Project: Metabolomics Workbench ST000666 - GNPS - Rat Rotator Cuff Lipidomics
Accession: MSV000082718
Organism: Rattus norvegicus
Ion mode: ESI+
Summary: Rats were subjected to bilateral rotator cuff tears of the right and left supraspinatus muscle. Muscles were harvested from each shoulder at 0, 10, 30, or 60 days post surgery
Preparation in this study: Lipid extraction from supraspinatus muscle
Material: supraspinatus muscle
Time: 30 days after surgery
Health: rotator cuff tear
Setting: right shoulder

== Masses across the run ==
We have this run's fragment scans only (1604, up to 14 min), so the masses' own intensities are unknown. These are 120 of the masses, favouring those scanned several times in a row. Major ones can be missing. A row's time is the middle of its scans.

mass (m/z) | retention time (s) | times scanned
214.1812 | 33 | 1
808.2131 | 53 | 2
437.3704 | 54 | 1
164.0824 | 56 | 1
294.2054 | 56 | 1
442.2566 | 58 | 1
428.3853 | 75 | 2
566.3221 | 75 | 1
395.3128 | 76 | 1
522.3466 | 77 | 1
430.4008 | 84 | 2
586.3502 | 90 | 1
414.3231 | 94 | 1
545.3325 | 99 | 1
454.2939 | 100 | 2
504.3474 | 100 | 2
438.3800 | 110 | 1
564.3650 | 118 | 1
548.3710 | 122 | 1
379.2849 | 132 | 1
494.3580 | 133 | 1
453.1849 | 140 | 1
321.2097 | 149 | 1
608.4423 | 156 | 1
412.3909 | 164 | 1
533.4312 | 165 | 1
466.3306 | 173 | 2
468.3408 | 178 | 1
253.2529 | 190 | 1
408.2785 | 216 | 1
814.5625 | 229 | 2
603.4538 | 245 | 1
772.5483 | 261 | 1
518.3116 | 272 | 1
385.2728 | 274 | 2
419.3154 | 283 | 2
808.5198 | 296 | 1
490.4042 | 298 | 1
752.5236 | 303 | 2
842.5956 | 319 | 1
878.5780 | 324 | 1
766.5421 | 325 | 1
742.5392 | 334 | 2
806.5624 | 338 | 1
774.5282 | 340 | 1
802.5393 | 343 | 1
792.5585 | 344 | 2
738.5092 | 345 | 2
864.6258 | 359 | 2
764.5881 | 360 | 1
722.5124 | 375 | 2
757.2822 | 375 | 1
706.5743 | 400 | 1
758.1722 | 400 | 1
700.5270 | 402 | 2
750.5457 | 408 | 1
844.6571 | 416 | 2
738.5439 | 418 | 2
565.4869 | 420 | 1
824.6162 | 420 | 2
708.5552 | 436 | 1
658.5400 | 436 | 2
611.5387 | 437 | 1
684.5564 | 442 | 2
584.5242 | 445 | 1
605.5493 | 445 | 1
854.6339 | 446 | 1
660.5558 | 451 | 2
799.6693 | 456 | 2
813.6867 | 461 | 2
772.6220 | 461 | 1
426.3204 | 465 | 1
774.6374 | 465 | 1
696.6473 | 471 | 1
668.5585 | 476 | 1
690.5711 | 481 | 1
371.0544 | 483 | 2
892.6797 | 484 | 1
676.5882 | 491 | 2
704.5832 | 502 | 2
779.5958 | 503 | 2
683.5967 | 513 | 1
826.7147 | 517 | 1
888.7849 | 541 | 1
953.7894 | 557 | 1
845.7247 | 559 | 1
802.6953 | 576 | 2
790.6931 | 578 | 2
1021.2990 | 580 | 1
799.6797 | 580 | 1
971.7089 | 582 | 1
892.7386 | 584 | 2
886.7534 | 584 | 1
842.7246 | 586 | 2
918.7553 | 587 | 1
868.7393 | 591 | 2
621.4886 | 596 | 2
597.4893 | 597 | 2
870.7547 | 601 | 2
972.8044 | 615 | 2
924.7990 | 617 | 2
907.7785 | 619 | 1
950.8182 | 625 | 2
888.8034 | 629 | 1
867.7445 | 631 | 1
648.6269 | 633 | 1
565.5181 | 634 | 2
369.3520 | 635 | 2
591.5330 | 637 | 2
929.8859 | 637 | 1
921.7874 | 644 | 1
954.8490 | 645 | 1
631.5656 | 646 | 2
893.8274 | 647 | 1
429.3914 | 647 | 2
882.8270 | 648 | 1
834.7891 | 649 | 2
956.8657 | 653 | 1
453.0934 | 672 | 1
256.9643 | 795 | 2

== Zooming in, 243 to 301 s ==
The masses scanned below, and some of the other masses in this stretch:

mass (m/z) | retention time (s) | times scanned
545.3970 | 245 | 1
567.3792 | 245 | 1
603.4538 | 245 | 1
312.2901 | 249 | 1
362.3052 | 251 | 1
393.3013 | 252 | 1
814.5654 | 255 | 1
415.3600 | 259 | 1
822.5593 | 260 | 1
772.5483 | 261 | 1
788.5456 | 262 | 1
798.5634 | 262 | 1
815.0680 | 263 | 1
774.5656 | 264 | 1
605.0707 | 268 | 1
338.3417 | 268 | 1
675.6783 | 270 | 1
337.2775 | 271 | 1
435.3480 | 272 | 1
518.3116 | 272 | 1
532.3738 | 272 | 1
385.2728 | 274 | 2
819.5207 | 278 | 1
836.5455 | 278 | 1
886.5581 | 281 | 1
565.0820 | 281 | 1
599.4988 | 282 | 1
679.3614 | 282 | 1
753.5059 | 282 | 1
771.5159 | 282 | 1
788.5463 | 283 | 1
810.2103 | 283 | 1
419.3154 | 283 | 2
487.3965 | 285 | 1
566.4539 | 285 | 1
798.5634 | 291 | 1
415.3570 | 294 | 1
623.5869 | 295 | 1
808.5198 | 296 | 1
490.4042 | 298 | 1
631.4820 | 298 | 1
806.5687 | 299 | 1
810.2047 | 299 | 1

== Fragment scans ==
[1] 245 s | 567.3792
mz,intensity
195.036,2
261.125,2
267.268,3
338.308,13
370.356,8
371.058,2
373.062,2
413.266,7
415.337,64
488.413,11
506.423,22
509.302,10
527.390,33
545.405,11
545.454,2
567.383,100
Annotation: Best ion formula, uncertain: C29H56N2NaO5S+. Another ion of the same compound would help confirm this. Confidence 0.55.
Peak formulas, by exact mass: 267.268 C18H35O+ | 509.302 C25H46N2NaO5S+ | 527.390 C29H55N2O4S+ | 567.383 C29H56N2NaO5S+ (precursor)

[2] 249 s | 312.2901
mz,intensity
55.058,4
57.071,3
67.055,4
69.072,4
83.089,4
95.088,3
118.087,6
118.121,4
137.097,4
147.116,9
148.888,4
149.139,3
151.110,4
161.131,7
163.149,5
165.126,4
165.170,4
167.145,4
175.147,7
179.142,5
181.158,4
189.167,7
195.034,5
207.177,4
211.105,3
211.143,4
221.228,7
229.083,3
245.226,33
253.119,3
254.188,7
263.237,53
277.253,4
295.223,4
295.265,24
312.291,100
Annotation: Composition C19H38NO2+; not identified further. Confidence 0.99.
Peak formulas, by exact mass: 57.071 C4H9+ | 67.055 C5H7+ | 118.087 C5H12NO2+ | 147.116 C11H15+ | 181.158 C12H21O+ | 245.226 C18H29+ | 263.237 C18H31O+ | 277.253 C19H33O+ | 295.265 C19H35O2+ | 312.291 C19H38NO2+ (precursor)

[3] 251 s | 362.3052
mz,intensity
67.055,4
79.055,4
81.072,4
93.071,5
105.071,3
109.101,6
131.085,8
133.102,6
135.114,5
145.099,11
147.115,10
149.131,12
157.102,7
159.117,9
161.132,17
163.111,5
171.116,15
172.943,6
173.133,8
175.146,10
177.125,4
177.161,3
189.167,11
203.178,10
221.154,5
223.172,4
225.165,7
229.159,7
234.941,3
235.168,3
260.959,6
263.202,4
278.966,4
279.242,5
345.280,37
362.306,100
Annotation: Composition C23H40NO2+; not identified further. Confidence 0.99.
Peak formulas, by exact mass: 79.055 C6H7+ | 105.071 C8H9+ | 109.101 C8H13+ | 131.085 C10H11+ | 133.102 C10H13+ | 157.102 C12H13+ | 159.117 C12H15+ | 161.132 C12H17+ | 171.116 C13H15+ | 173.133 C13H17+ | 203.178 C15H23+ | 221.154 C14H21O2+ | 235.168 C15H23O2+ | 345.280 C23H37O2+ | 362.306 C23H40NO2+ (precursor)

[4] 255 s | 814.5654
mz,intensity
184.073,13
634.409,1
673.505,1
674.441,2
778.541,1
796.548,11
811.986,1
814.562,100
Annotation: Best ion formula, uncertain: C44H81NO10P+. Confidence 0.83.
Peak formulas, by exact mass: 184.073 C5H15NO4P+ | 634.409 C32H61NO9P+ | 674.441 C35H65NO9P+ | 778.541 C44H77NO8P+ | 796.548 C44H79NO9P+ | 814.562 C44H81NO10P+ (precursor)

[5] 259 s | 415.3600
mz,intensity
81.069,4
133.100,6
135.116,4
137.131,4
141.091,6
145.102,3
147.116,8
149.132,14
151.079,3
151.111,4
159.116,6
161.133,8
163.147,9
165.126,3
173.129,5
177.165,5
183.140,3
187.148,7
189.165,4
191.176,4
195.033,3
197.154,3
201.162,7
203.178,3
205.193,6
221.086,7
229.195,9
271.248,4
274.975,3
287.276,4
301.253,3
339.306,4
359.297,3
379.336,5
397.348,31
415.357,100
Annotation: Composition C28H47O2+; not identified further. Confidence 0.99.
Peak formulas, by exact mass: 81.069 C6H9+ | 133.100 C10H13+ | 135.116 C10H15+ | 141.091 C8H13O2+ | 145.102 C11H13+ | 147.116 C11H15+ | 149.132 C11H17+ | 151.111 C10H15O+ | 161.133 C12H17+ | 187.148 C14H19+ | 197.154 C12H21O2+ | 229.195 C17H25+ | 301.253 C21H33O+ | 339.306 C25H39+ | 379.336 C28H43+ | 397.348 C28H45O+ | 415.357 C28H47O2+ (precursor)

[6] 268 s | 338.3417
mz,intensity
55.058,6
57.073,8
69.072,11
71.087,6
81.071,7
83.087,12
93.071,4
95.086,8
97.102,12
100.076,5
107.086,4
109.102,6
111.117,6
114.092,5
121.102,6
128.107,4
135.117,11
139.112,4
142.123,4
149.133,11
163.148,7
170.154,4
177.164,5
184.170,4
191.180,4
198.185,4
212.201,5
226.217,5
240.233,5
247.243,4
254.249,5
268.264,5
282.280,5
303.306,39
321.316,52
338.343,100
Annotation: A weak lead: FA 22:1 amide, C22H43NO, [M+H]+. Confidence 0.51.
Peak formulas, by exact mass: 95.086 C7H11+ | 97.102 C7H13+ | 100.076 C5H10NO+ | 107.086 C8H11+ | 109.102 C8H13+ | 111.117 C8H15+ | 114.092 C6H12NO+ | 121.102 C9H13+ | 128.107 C7H14NO+ | 135.117 C10H15+ | 139.112 C9H15O+ | 142.123 C8H16NO+ | 149.133 C11H17+ | 163.148 C12H19+ | 170.154 C10H20NO+ | 177.164 C13H21+ | 184.170 C11H22NO+ | 198.185 C12H24NO+ | 212.201 C13H26NO+ | 226.217 C14H28NO+ | 240.233 C15H30NO+ | 254.249 C16H32NO+ | 268.264 C17H34NO+ | 282.280 C18H36NO+ | 303.306 C22H39+ | 321.316 C22H41O+ | 338.343 C22H44NO+ (precursor)

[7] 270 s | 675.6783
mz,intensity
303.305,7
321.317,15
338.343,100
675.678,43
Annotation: Appears at about the same time as scan 6, and together they fit one molecule, C22H43NO, as [M+H]+ there and [2M+H]+ here. That would make the ion C44H87N2O2+.
Peak formulas, by exact mass: 303.305 C22H39+ | 321.317 C22H41O+ | 338.343 C22H44NO+ | 675.678 C44H87N2O2+ (precursor)

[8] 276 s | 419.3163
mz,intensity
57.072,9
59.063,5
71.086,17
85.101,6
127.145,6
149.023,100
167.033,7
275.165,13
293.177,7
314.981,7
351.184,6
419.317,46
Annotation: Composition C26H43O4+; not identified further. A better scan would help confirm this. Confidence 0.92.
Candidates for C26H42O4 [M+H]+, with the chance of each: Diisononyl phthalate, CC(C)CCCCCCOC(=O)c1ccccc1C(=O)OCCCCCCC(C)C 0.23 | bis(3,4,4-trimethylhexyl) benzene-1,2-dicarboxylate, CCC(C)(C)C(C)CCOC(=O)c1ccccc1C(=O)OCCC(C)C(C)(C)CC 0.04 | bis(4,5-dimethylheptyl) benzene-1,2-dicarboxylate, CCC(C)C(C)CCCOC(=O)c1ccccc1C(=O)OCCCC(C)C(C)CC 0.03 | other 0.70
Peak formulas, by exact mass: 71.086 C5H11+ | 85.101 C6H13+ | 149.023 C8H5O3+ | 167.033 C8H7O4+ | 275.165 C17H23O3+ | 419.317 C26H43O4+ (precursor)

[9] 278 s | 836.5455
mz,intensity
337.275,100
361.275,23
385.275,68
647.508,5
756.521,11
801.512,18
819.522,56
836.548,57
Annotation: Ion C46H79NO10P+, likely [M+NH4]+ of C46H75O10P; structure open. Confidence 0.99. Likely class: Glycerophospholipids.
Peak formulas, by exact mass: 337.275 C21H37O3+ | 361.275 C23H37O3+ | 385.275 C25H37O3+ | 756.521 C41H75NO9P+ | 836.548 C46H79NO10P+ (precursor)

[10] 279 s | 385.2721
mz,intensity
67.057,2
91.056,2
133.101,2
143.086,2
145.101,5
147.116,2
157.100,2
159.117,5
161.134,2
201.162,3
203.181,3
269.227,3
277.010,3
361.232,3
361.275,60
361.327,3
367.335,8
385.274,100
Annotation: Candidate ion formulas, none certain: C23H38NaO3+, score 0.29; C25H37O3+, score 0.13. Low-mass fragments fit 159.117 C12H15+, 145.101 C11H13+.

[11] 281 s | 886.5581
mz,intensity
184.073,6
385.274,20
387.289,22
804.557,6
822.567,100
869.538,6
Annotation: Best ion formula, uncertain: C50H81NO10P+.

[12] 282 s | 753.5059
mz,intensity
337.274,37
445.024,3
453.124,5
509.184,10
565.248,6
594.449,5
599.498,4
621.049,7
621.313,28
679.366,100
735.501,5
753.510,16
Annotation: Best ion formula, uncertain: C42H74O9P+. Another ion of the same compound would help confirm this. Some main peaks are unassigned, so the spectrum may be mixed.

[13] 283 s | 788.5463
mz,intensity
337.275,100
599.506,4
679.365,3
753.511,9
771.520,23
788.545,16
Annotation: Ion C42H79NO10P+, likely [M+NH4]+ of C42H75O10P; structure open. Confidence 0.96.
Peak formulas, by exact mass: 337.275 C21H37O3+ | 771.520 C42H76O10P+ | 788.545 C42H79NO10P+ (precursor)

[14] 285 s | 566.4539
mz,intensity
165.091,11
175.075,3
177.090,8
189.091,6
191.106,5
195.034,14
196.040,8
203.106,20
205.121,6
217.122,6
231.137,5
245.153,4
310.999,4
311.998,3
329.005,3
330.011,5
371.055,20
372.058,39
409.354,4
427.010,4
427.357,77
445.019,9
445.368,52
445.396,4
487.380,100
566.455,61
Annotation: Candidate ion formulas, none certain: C32H60N3O5+, score 0.10.

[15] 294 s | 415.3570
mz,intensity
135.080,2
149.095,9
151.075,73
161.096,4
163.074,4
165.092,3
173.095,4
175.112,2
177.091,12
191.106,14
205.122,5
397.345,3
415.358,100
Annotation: Composition C28H47O2+; not identified further. Confidence 0.99.
Peak formulas, by exact mass: 149.095 C10H13O+ | 151.075 C9H11O2+ | 161.096 C11H13O+ | 177.091 C11H13O2+ | 191.106 C12H15O2+ | 205.122 C13H17O2+ | 397.345 C28H45O+ | 415.358 C28H47O2+ (precursor)

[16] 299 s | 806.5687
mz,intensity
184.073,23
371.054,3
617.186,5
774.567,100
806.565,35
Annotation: Best ion formula, uncertain: C46H81NO8P+. Some main peaks are unassigned, so the spectrum may be mixed.

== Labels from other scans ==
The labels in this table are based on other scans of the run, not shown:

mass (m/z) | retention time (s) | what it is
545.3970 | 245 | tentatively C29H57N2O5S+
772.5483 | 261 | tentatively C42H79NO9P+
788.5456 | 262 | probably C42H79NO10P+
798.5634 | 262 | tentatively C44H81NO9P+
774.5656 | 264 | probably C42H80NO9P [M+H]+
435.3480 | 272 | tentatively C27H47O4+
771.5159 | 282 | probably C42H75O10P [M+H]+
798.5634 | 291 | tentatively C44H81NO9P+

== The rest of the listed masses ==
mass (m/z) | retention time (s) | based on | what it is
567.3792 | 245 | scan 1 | tentatively C29H56N2NaO5S+
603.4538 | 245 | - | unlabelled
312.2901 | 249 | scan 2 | C19H38NO2+
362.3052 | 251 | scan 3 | C23H40NO2+
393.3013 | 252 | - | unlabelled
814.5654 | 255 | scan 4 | tentatively C44H81NO10P+
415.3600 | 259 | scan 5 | C28H47O2+
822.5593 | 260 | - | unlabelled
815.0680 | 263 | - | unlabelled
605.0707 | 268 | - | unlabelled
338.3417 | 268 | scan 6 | tentatively FA 22:1 amide, C22H43NO [M+H]+, usually a lab contaminant
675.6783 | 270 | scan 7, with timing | probably [2M+H]+ of the molecule that gives 338.3417 (tentatively FA 22:1 amide), usually a lab contaminant
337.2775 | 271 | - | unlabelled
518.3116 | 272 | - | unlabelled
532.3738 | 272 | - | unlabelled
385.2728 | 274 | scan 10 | unlabelled
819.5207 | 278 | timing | probably [M+H]+ of the molecule that gives 836.5455 (C46H75O10P)
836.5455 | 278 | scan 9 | probably C46H75O10P [M+NH4]+
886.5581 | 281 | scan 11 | tentatively C50H81NO10P+
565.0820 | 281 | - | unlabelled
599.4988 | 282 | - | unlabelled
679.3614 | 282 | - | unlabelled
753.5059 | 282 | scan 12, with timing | probably [M+H-H2O]+ of the molecule that gives 771.5159 (C42H75O10P)
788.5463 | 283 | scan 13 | probably C42H75O10P [M+NH4]+
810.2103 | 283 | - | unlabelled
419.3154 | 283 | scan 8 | probably C26H43O4+
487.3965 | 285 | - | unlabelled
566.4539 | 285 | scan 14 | unlabelled
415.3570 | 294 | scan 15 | C28H47O2+
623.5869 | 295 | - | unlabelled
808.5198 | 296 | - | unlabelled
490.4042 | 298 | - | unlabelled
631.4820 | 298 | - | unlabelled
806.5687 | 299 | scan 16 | tentatively C46H81NO8P+ (the spectrum may be mixed)
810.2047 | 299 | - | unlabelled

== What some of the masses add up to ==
- At 268 s, 2 masses probably come from one molecule, tentatively FA 22:1 amide (C22H43NO), usually a lab contaminant: 338.3417 [M+H]+ and 675.6783 [2M+H]+.
- At 278 s, 2 masses probably come from one molecule, C46H75O10P: 836.5455 [M+NH4]+ and 819.5207 [M+H]+.
- At 282 s, 2 masses probably come from one molecule, C42H75O10P: 771.5159 [M+H]+ and 753.5059 [M+H-H2O]+.